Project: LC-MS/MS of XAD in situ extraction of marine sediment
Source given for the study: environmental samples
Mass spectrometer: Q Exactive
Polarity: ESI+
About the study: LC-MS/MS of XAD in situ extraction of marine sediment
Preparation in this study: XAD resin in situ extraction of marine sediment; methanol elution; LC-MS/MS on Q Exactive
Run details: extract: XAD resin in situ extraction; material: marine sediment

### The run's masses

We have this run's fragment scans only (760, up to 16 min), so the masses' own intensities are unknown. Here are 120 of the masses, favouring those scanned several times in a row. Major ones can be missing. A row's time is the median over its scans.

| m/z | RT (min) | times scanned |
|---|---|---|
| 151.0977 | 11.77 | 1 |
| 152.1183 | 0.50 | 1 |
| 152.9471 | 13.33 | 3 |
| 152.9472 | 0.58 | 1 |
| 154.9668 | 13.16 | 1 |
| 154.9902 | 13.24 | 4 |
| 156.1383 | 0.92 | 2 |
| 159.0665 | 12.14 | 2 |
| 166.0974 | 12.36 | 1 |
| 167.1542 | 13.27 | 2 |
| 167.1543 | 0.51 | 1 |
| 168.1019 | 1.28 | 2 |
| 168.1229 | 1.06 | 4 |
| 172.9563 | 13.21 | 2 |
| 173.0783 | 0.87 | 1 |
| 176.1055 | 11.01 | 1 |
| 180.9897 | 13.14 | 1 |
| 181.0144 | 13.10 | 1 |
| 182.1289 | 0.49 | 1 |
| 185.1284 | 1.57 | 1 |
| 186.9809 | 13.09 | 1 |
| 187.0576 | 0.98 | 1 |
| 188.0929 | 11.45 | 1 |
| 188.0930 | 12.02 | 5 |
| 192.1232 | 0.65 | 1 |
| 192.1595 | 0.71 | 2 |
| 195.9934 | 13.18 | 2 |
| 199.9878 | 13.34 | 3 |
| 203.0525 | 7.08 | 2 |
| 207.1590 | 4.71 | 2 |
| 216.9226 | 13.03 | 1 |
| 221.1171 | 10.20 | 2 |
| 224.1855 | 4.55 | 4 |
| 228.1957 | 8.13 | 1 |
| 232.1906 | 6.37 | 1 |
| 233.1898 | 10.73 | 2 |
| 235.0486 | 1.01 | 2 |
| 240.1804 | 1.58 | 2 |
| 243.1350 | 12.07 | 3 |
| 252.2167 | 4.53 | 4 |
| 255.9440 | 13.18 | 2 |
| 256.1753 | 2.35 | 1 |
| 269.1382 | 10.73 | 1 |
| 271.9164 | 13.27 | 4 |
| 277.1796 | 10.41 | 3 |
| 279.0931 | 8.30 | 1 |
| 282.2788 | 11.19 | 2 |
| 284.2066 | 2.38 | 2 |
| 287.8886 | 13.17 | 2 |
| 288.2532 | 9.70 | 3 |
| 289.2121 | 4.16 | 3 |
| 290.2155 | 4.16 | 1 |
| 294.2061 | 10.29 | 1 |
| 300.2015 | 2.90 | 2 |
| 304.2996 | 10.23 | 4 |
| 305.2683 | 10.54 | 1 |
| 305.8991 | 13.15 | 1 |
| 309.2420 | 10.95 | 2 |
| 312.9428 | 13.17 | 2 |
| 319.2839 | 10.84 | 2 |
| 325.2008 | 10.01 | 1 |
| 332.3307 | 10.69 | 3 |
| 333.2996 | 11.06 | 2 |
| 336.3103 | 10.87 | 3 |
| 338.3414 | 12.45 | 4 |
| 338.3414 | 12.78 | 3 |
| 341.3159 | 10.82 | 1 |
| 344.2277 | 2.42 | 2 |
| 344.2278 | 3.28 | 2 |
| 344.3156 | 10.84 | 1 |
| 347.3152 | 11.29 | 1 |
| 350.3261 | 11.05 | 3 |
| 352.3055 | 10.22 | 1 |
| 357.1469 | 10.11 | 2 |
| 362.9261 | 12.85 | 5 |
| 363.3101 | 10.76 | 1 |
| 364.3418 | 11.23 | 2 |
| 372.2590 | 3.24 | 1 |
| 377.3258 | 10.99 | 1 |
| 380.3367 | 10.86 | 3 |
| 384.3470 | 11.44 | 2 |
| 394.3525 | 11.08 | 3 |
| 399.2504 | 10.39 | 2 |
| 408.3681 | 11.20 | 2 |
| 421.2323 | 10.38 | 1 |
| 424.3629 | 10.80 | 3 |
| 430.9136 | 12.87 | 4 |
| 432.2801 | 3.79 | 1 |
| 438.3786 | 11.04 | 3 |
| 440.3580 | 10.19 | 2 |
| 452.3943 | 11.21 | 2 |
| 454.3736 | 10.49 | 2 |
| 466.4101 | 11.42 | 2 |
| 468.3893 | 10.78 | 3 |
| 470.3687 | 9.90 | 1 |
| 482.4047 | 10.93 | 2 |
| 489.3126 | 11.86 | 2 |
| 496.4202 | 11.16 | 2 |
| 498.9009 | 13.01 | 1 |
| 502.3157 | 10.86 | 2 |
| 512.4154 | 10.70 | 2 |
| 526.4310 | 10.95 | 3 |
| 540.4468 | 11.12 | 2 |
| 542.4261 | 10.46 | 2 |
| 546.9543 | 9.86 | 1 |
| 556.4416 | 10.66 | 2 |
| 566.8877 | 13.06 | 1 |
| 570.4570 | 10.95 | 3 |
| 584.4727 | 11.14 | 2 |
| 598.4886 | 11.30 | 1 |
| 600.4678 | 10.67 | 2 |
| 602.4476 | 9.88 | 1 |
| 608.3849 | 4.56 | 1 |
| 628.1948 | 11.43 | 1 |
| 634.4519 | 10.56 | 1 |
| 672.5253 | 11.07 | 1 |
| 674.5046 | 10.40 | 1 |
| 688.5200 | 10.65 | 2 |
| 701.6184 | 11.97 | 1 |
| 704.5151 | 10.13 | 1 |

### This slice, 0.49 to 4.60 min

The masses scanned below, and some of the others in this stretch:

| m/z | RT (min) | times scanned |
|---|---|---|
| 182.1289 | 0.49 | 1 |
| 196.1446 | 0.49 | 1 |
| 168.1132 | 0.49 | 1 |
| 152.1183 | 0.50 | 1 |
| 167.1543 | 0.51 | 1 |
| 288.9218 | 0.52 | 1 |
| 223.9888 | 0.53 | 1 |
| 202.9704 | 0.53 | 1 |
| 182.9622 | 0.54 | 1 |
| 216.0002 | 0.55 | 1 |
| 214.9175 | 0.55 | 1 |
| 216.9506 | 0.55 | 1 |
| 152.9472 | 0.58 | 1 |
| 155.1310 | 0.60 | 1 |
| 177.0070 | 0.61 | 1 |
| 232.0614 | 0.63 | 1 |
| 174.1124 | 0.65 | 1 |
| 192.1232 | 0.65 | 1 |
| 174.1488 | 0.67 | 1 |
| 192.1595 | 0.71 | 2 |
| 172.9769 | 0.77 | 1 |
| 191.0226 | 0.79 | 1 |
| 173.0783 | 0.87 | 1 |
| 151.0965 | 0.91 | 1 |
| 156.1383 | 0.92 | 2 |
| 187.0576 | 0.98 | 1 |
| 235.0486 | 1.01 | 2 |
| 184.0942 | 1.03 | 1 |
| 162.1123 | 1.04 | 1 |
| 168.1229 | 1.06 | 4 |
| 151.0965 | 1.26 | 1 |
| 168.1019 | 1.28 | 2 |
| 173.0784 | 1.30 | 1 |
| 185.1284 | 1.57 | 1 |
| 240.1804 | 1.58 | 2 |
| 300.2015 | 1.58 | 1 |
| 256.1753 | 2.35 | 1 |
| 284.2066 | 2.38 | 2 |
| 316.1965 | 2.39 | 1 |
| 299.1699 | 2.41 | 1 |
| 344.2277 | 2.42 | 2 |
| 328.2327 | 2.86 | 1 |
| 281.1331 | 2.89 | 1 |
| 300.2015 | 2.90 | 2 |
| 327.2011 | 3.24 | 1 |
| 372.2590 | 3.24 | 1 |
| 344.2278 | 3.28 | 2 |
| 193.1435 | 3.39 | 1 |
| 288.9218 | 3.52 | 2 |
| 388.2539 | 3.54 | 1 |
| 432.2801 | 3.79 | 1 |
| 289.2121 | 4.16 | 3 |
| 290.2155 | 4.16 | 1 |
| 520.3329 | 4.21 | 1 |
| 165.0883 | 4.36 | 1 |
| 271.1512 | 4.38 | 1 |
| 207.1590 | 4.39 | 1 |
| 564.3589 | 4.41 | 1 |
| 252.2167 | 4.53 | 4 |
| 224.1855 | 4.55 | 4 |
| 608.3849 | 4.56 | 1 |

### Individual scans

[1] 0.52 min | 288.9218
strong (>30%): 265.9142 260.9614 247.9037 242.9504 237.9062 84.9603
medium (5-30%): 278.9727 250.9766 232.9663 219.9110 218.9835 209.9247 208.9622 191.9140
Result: Reads as inorganic or metal-containing ion.

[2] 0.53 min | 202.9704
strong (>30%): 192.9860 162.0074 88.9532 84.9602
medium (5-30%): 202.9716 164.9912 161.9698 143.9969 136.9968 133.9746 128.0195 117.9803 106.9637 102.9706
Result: No annotation.

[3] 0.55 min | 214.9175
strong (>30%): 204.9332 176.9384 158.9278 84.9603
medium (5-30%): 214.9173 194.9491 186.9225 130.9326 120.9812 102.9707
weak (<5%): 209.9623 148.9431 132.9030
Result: Reads as inorganic or metal-containing ion.

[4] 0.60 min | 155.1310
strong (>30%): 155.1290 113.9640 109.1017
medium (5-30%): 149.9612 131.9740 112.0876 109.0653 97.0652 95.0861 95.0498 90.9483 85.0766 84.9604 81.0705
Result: Low-mass fragments fit 112.0876 C5H10N3+, 109.1017 C8H13+, 97.0652 C6H9O+, 95.0861 C7H11+, 85.0766 C4H9N2+, 81.0705 C6H9+.

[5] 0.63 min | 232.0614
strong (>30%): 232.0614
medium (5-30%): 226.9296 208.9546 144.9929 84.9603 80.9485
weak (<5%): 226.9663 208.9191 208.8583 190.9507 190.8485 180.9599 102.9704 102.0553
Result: Ion formula probably C7H15NNaO4S+. The call may need more than this one scan.

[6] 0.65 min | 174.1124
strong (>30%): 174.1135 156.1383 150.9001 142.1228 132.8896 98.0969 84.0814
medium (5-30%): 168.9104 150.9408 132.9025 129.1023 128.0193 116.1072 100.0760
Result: C8H16NO3+; most likely C8H15NO3 as [M+H]+. No structure assigned.

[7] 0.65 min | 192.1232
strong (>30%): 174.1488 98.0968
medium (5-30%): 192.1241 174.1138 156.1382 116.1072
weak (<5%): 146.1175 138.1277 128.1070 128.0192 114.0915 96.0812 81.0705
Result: The ion is C8H18NO4+. Another ion of the same compound would help confirm this.

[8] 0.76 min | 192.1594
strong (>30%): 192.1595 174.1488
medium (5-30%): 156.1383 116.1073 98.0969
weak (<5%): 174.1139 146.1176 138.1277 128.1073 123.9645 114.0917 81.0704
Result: C9H21NO3, seen as [M+H]+. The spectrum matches Triisopropanolamine, CC(O)CN(CC(C)O)CC(C)O (MSI level 2).
Fragment ions:
- 81.0704 = C6H9+
- 98.0969 = C6H12N+
- 114.0917 = C6H12NO+
- 116.1073 = C6H14NO+ loss of C3H8O2
- 138.1277 = C9H16N+ loss of 3 H2O
- 156.1383 = C9H18NO+ loss of 2 H2O
- 174.1488 = C9H20NO2+ loss of H2O
- 192.1595 = C9H22NO3+ precursor

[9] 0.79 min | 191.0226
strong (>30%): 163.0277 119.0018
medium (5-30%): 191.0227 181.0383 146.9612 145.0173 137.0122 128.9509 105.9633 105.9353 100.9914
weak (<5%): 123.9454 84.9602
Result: Reads as metal adduct ion.

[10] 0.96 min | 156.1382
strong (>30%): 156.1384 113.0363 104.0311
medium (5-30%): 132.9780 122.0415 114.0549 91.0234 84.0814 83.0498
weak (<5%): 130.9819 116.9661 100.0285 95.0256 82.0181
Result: C9H18NO+; most likely C9H17NO as [M+H]+. No structure assigned. Much of the strong signal is not assigned to this ion.

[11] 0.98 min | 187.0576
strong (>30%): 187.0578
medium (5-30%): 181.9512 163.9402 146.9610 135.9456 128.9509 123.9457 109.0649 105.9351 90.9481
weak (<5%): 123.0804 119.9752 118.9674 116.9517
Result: Ion formula probably C6H12NaO5+. The call may need more than this one scan.

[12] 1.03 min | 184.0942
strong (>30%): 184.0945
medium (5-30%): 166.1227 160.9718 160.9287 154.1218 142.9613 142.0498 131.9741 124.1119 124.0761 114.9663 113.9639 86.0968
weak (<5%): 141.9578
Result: The ion is C7H15NNaO3+. Another ion of the same compound would help confirm this.

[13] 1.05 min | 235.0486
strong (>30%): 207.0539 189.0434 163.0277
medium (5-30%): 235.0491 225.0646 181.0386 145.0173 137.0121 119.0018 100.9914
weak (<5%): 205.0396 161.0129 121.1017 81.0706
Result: Reads as metal adduct ion.

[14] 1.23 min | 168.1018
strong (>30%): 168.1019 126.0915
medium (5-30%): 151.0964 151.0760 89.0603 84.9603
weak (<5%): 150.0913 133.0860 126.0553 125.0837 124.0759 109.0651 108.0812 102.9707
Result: C9H14NO2+; most likely C9H13NO2 as [M+H]+. No structure assigned.
Fragment ions:
- 108.0812 = C7H10N+ loss of C2H4O2
- 126.0915 = C7H12NO+ loss of C2H2O
- 151.0760 = C9H11O2+ loss of NH3
- 168.1019 = C9H14NO2+ precursor

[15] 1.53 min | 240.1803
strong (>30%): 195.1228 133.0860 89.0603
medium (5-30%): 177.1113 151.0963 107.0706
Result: Likely 3,6,9,12-Tetraoxatetradecan-1-ol, CCOCCOCCOCCOCCO (C10H22O5, [M+NH4]+). Likely class: Organooxygen compounds.
Chance of each structure for C10H22O5 [M+NH4]+:
- 3,6,9,12-Tetraoxatetradecan-1-ol, CCOCCOCCOCCOCCO (0.73)
- not listed (0.27)
Fragment ions:
- 89.0603 = C4H9O2+
- 107.0706 = C4H11O3+ (piece *OCCOCCO)
- 151.0963 = C6H15O4+ (piece *OCCOCCOCCO)
- 195.1228 = C8H19O5+ loss of C2H7N

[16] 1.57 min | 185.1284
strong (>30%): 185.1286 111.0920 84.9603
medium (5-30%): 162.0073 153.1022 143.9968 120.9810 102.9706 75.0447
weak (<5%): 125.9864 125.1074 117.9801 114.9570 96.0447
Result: C9H17N2O2+; most likely C9H16N2O2 as [M+H]+. No structure assigned.
Fragment ions:
- 75.0447 = C3H7O2+
- 111.0920 = C6H11N2+ loss of C3H6O2
- 153.1022 = C8H13N2O+ loss of CH4O
- 185.1286 = C9H17N2O2+ precursor

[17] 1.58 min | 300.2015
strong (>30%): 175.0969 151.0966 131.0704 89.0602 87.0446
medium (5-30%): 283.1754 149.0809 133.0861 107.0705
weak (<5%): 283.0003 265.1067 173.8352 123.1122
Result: [M+NH4]+ of C12H26O7: Hexaethylene glycol, OCCOCCOCCOCCOCCOCCO. Likely class: Organooxygen compounds.
Chance of each structure for C12H26O7 [M+NH4]+:
- Hexaethylene glycol, OCCOCCOCCOCCOCCOCCO (0.91)
- not listed (0.09)
Fragment ions:
- 87.0446 = C4H7O2+
- 89.0602 = C4H9O2+ (piece *CCOCCO)
- 107.0705 = C4H11O3+ (piece *OCCOCCO)
- 131.0704 = C6H11O3+
- 133.0861 = C6H13O3+ (piece *CCOCCOCCO)
- 149.0809 = C6H13O4+ (piece *OCCOCCOCCO)
- 151.0966 = C6H15O4+ (piece *OCCOCCOCCO)
- 283.1754 = C12H27O7+ loss of NH3

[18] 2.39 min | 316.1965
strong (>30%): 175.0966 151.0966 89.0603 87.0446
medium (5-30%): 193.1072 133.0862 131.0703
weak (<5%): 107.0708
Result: The ion is C12H30NO8+. Another ion of the same compound would help confirm this.
Fragment ions:
- 87.0446 = C4H7O2+
- 89.0603 = C4H9O2+
- 131.0703 = C6H11O3+
- 133.0862 = C6H13O3+
- 151.0966 = C6H15O4+

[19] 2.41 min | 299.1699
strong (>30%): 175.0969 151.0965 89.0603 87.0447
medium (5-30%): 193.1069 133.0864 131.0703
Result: C12H27O8+; most likely C12H26O8 as [M+H]+. No structure assigned. Likely class: Organooxygen compounds.
Chance of each structure for C12H26O8 [M+H]+:
- OCCOCCOCCOOCCOCCOCCO (0.46)
- OCCOCCOCCOCCOCCOCCOO (0.05)
- OCCOCCOCCOCC(O)OCCOCCO (0.05)
- not listed (0.44)
Fragment ions:
- 87.0447 = C4H7O2+
- 89.0603 = C4H9O2+
- 131.0703 = C6H11O3+
- 133.0864 = C6H13O3+
- 151.0965 = C6H15O4+
- 193.1069 = C8H17O5+

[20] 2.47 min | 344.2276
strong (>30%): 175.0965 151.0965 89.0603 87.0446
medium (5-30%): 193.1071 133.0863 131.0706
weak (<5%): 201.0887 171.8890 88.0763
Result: [M+NH4]+ of C14H30O8: heptaethylene glycol, OCCOCCOCCOCCOCCOCCOCCO. Likely class: Organooxygen compounds.
Chance of each structure for C14H30O8 [M+NH4]+:
- heptaethylene glycol, OCCOCCOCCOCCOCCOCCOCCO (0.97)
- not listed (0.03)
Fragment ions:
- 87.0446 = C4H7O2+
- 89.0603 = C4H9O2+ (piece *CCOCCO)
- 131.0706 = C6H11O3+
- 133.0863 = C6H13O3+ (piece *CCOCCOCCO)
- 151.0965 = C6H15O4+ (piece *OCCOCCOCCO)
- 175.0965 = C8H15O4+

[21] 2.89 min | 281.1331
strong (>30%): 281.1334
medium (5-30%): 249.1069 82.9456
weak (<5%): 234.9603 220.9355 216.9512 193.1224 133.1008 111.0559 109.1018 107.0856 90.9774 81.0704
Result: Precursor loses CH4O to 249.1069. Low-mass fragments fit 111.0559 C5H7N2O+, 109.1018 C8H13+, 107.0856 C8H11+, 81.0704 C6H9+.

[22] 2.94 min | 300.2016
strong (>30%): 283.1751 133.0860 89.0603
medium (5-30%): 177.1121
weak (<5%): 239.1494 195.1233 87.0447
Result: [M+NH4]+ of C12H26O7: Hexaethylene glycol, OCCOCCOCCOCCOCCOCCO. Likely class: Organooxygen compounds.
Chance of each structure for C12H26O7 [M+NH4]+:
- Hexaethylene glycol, OCCOCCOCCOCCOCCOCCO (0.95)
- not listed (0.05)
Fragment ions:
- 89.0603 = C4H9O2+ (piece *CCOCCO)
- 133.0860 = C6H13O3+ (piece *CCOCCOCCO)
- 239.1494 = C10H23O6+ (piece *OCCOCCOCCOCCOCCO)
- 283.1751 = C12H27O7+ loss of NH3

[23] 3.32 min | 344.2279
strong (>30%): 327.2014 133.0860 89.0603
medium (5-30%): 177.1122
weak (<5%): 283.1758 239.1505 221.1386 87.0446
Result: [M+NH4]+ of C14H30O8: heptaethylene glycol, OCCOCCOCCOCCOCCOCCOCCO. Likely class: Organooxygen compounds.
Chance of each structure for C14H30O8 [M+NH4]+:
- heptaethylene glycol, OCCOCCOCCOCCOCCOCCOCCO (0.96)
- not listed (0.04)
Fragment ions:
- 89.0603 = C4H9O2+ (piece *CCOCCO)
- 133.0860 = C6H13O3+ (piece *CCOCCOCCO)
- 177.1122 = C8H17O4+ (piece *CCOCCOCCOCCO)
- 327.2014 = C14H31O8+ loss of NH3

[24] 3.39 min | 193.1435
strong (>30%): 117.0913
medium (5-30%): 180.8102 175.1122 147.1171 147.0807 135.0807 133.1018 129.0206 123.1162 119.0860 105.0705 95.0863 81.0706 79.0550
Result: C9H21O4+; most likely C9H20O4 as [M+H]+. No structure assigned.
Fragment ions:
- 79.0550 = C6H7+
- 81.0706 = C6H9+
- 95.0863 = C7H11+
- 105.0705 = C8H9+
- 117.0913 = C6H13O2+ loss of C3H8O2

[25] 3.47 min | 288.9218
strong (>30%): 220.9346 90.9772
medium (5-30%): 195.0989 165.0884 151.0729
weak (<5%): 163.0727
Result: Reads as inorganic or metal-containing ion. A better scan would help confirm this.

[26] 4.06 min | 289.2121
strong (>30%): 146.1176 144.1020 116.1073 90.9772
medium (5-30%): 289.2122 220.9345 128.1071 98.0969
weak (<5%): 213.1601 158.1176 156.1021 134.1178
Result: The ion is C14H29N2O4+.
Fragment ions:
- 98.0969 = C6H12N+
- 116.1073 = C6H14NO+
- 128.1071 = C7H14NO+
- 144.1020 = C7H14NO2+
- 146.1176 = C7H16NO2+
- 289.2122 = C14H29N2O4+ precursor

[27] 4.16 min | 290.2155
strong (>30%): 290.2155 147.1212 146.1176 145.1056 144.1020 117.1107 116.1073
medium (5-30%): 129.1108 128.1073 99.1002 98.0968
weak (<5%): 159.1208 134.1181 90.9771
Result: Ion formula probably C14H29N2O4+. What was isolated is the M+1 isotope of that ion.

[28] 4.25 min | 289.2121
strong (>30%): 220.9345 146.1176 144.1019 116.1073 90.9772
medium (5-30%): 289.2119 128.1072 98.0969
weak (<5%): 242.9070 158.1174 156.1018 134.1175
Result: The ion is C14H29N2O4+.
Fragment ions:
- 98.0969 = C6H12N+
- 116.1073 = C6H14NO+
- 128.1072 = C7H14NO+
- 144.1019 = C7H14NO2+
- 146.1176 = C7H16NO2+
- 289.2119 = C14H29N2O4+ precursor

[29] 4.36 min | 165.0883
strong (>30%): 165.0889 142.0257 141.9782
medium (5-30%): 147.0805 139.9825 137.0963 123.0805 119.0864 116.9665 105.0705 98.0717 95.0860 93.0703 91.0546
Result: Low-mass fragments fit 123.0805 C8H11O+, 98.0717 C4H8N3+, 95.0860 C7H11+, 93.0703 C7H9+, 91.0546 C7H7+.

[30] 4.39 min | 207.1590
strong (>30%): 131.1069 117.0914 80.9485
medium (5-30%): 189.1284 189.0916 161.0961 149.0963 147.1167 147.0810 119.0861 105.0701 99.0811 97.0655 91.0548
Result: C10H23O4+; most likely C10H22O4 as [M+H]+. No structure assigned. Likely class: Organooxygen compounds.
Fragment ions:
- 91.0548 = C7H7+
- 97.0655 = C6H9O+
- 99.0811 = C6H11O+
- 105.0701 = C8H9+
- 117.0914 = C6H13O2+ loss of C4H10O2
- 119.0861 = C9H11+
- 131.1069 = C7H15O2+ loss of C3H8O2

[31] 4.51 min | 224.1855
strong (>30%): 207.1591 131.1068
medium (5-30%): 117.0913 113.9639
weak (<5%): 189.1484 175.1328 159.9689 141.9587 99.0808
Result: C10H26NO4+; most likely C10H22O4 as [M+NH4]+. No structure assigned. Likely class: Organooxygen compounds.
Chance of each structure for C10H22O4 [M+NH4]+:
- COCC(C)OCC(C)OCC(C)O (0.08)
- 3-[3-(3-methoxypropoxy)propoxy]propan-1-ol, COCCCOCCCOCCCO (0.07)
- 1-[1-(2-methoxypropoxy)propan-2-yloxy]propan-2-ol, COC(C)COCC(C)OCC(C)O (0.07)
- 1-[2-(2-methoxypropoxy)propoxy]propan-2-ol, COC(C)COC(C)COCC(C)O (0.03)
- not listed (0.75)
Fragment ions:
- 117.0913 = C6H13O2+
- 131.1068 = C7H15O2+
- 189.1484 = C10H21O3+ loss of H2O + NH3
- 207.1591 = C10H23O4+ loss of NH3

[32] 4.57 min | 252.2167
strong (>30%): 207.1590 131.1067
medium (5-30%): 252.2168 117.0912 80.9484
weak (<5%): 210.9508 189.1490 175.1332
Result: C12H30NO4+; most likely C12H26O4 as [M+NH4]+. No structure assigned. Likely class: Organooxygen compounds.
Fragment ions:
- 117.0912 = C6H13O2+
- 131.1067 = C7H15O2+
- 207.1590 = C10H23O4+ loss of C2H7N
- 252.2168 = C12H30NO4+ precursor

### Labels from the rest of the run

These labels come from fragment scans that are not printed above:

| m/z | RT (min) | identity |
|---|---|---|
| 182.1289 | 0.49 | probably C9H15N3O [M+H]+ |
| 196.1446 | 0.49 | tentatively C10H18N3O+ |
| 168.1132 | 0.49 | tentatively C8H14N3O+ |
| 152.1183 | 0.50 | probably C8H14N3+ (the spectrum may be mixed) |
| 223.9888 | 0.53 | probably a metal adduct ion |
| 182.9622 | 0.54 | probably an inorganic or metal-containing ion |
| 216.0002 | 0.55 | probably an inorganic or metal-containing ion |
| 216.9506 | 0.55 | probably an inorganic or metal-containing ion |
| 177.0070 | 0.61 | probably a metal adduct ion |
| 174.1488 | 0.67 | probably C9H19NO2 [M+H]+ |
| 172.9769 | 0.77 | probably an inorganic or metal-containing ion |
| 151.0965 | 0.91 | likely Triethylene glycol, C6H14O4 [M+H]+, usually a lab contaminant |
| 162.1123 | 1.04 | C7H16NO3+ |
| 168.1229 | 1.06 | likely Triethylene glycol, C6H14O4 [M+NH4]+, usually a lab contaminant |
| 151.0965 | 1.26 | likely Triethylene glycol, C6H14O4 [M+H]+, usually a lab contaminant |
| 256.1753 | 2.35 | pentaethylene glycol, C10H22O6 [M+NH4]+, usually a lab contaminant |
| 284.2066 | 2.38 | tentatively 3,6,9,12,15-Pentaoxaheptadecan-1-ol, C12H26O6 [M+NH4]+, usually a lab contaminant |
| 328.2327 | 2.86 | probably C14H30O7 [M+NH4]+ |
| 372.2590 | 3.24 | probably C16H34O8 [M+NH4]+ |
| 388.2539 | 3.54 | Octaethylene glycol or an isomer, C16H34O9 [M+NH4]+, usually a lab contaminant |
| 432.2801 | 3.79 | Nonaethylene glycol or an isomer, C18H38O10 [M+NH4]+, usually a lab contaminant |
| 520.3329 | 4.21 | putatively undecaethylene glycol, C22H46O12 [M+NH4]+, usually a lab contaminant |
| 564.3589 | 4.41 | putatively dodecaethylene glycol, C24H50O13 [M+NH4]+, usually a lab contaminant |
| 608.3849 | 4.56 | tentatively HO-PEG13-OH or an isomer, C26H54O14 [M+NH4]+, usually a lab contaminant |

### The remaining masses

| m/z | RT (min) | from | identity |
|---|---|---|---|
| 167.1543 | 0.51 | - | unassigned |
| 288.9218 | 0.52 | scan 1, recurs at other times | probably an inorganic or metal-containing ion (perhaps background, or a peak's tail) |
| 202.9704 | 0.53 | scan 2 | unassigned |
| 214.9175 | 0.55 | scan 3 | probably an inorganic or metal-containing ion |
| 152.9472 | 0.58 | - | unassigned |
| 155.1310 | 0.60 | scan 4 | unassigned |
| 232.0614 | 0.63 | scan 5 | tentatively C7H15NNaO4S+ |
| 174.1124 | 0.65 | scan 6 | probably C8H15NO3 [M+H]+ |
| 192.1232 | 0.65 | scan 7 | probably C8H18NO4+ |
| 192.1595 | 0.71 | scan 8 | putatively Triisopropanolamine, C9H21NO3 [M+H]+, usually a lab contaminant |
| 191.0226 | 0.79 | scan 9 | probably a metal adduct ion |
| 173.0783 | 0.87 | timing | probably [M+Na]+ of the molecule that gives 151.0965 (likely Triethylene glycol), usually a lab contaminant |
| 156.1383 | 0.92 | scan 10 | probably C9H17NO [M+H]+ (the spectrum may be mixed) |
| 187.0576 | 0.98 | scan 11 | tentatively C6H12NaO5+ |
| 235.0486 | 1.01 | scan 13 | probably a metal adduct ion |
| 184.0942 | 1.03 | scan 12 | probably C7H15NNaO3+ |
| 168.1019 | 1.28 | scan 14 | probably C9H13NO2 [M+H]+ |
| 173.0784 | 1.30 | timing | probably [M+Na]+ of the molecule that gives 151.0965 (likely Triethylene glycol), usually a lab contaminant |
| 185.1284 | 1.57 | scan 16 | probably C9H16N2O2 [M+H]+ |
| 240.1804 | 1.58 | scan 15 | likely 3,6,9,12-Tetraoxatetradecan-1-ol, C10H22O5 [M+NH4]+, usually a lab contaminant |
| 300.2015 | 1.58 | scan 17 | Hexaethylene glycol, C12H26O7 [M+NH4]+, usually a lab contaminant |
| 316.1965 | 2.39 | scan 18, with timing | probably [M+NH4]+ of the molecule that gives 299.1699 (C12H26O8) |
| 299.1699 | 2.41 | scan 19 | probably C12H26O8 [M+H]+ |
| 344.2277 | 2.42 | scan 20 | heptaethylene glycol, C14H30O8 [M+NH4]+, usually a lab contaminant |
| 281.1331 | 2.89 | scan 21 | unassigned |
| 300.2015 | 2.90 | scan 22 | Hexaethylene glycol, C12H26O7 [M+NH4]+, usually a lab contaminant |
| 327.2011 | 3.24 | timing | probably [M+H]+ of the molecule that gives 344.2278 (heptaethylene glycol), usually a lab contaminant |
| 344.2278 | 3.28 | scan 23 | heptaethylene glycol, C14H30O8 [M+NH4]+, usually a lab contaminant |
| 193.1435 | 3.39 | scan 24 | probably C9H20O4 [M+H]+ |
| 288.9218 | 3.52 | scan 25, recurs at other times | probably an inorganic or metal-containing ion (perhaps background, or a peak's tail) |
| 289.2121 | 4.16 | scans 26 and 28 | C14H29N2O4+ |
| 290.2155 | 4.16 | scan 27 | perhaps an isotope peak of C14H29N2O4+ |
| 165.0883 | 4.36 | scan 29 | unassigned |
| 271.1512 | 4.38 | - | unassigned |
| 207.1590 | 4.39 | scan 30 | probably C10H22O4 [M+H]+ |
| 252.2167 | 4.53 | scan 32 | probably C12H26O4 [M+NH4]+ |
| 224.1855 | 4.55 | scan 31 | probably C10H22O4 [M+NH4]+ |

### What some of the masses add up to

- At 0.91 min, 2 masses probably come from one molecule, likely Triethylene glycol (C6H14O4), usually a lab contaminant: 151.0965 [M+H]+ and 173.0783 [M+Na]+.
- At 1.26 min, 2 masses probably come from one molecule, likely Triethylene glycol (C6H14O4), usually a lab contaminant: 151.0965 [M+H]+ and 173.0784 [M+Na]+.
- At 2.41 min, 2 masses probably come from one molecule, C12H26O8: 299.1699 [M+H]+ and 316.1965 [M+NH4]+.
- At 3.28 min, 2 masses probably come from one molecule, heptaethylene glycol (C14H30O8), usually a lab contaminant: 344.2278 [M+NH4]+ and 327.2011 [M+H]+.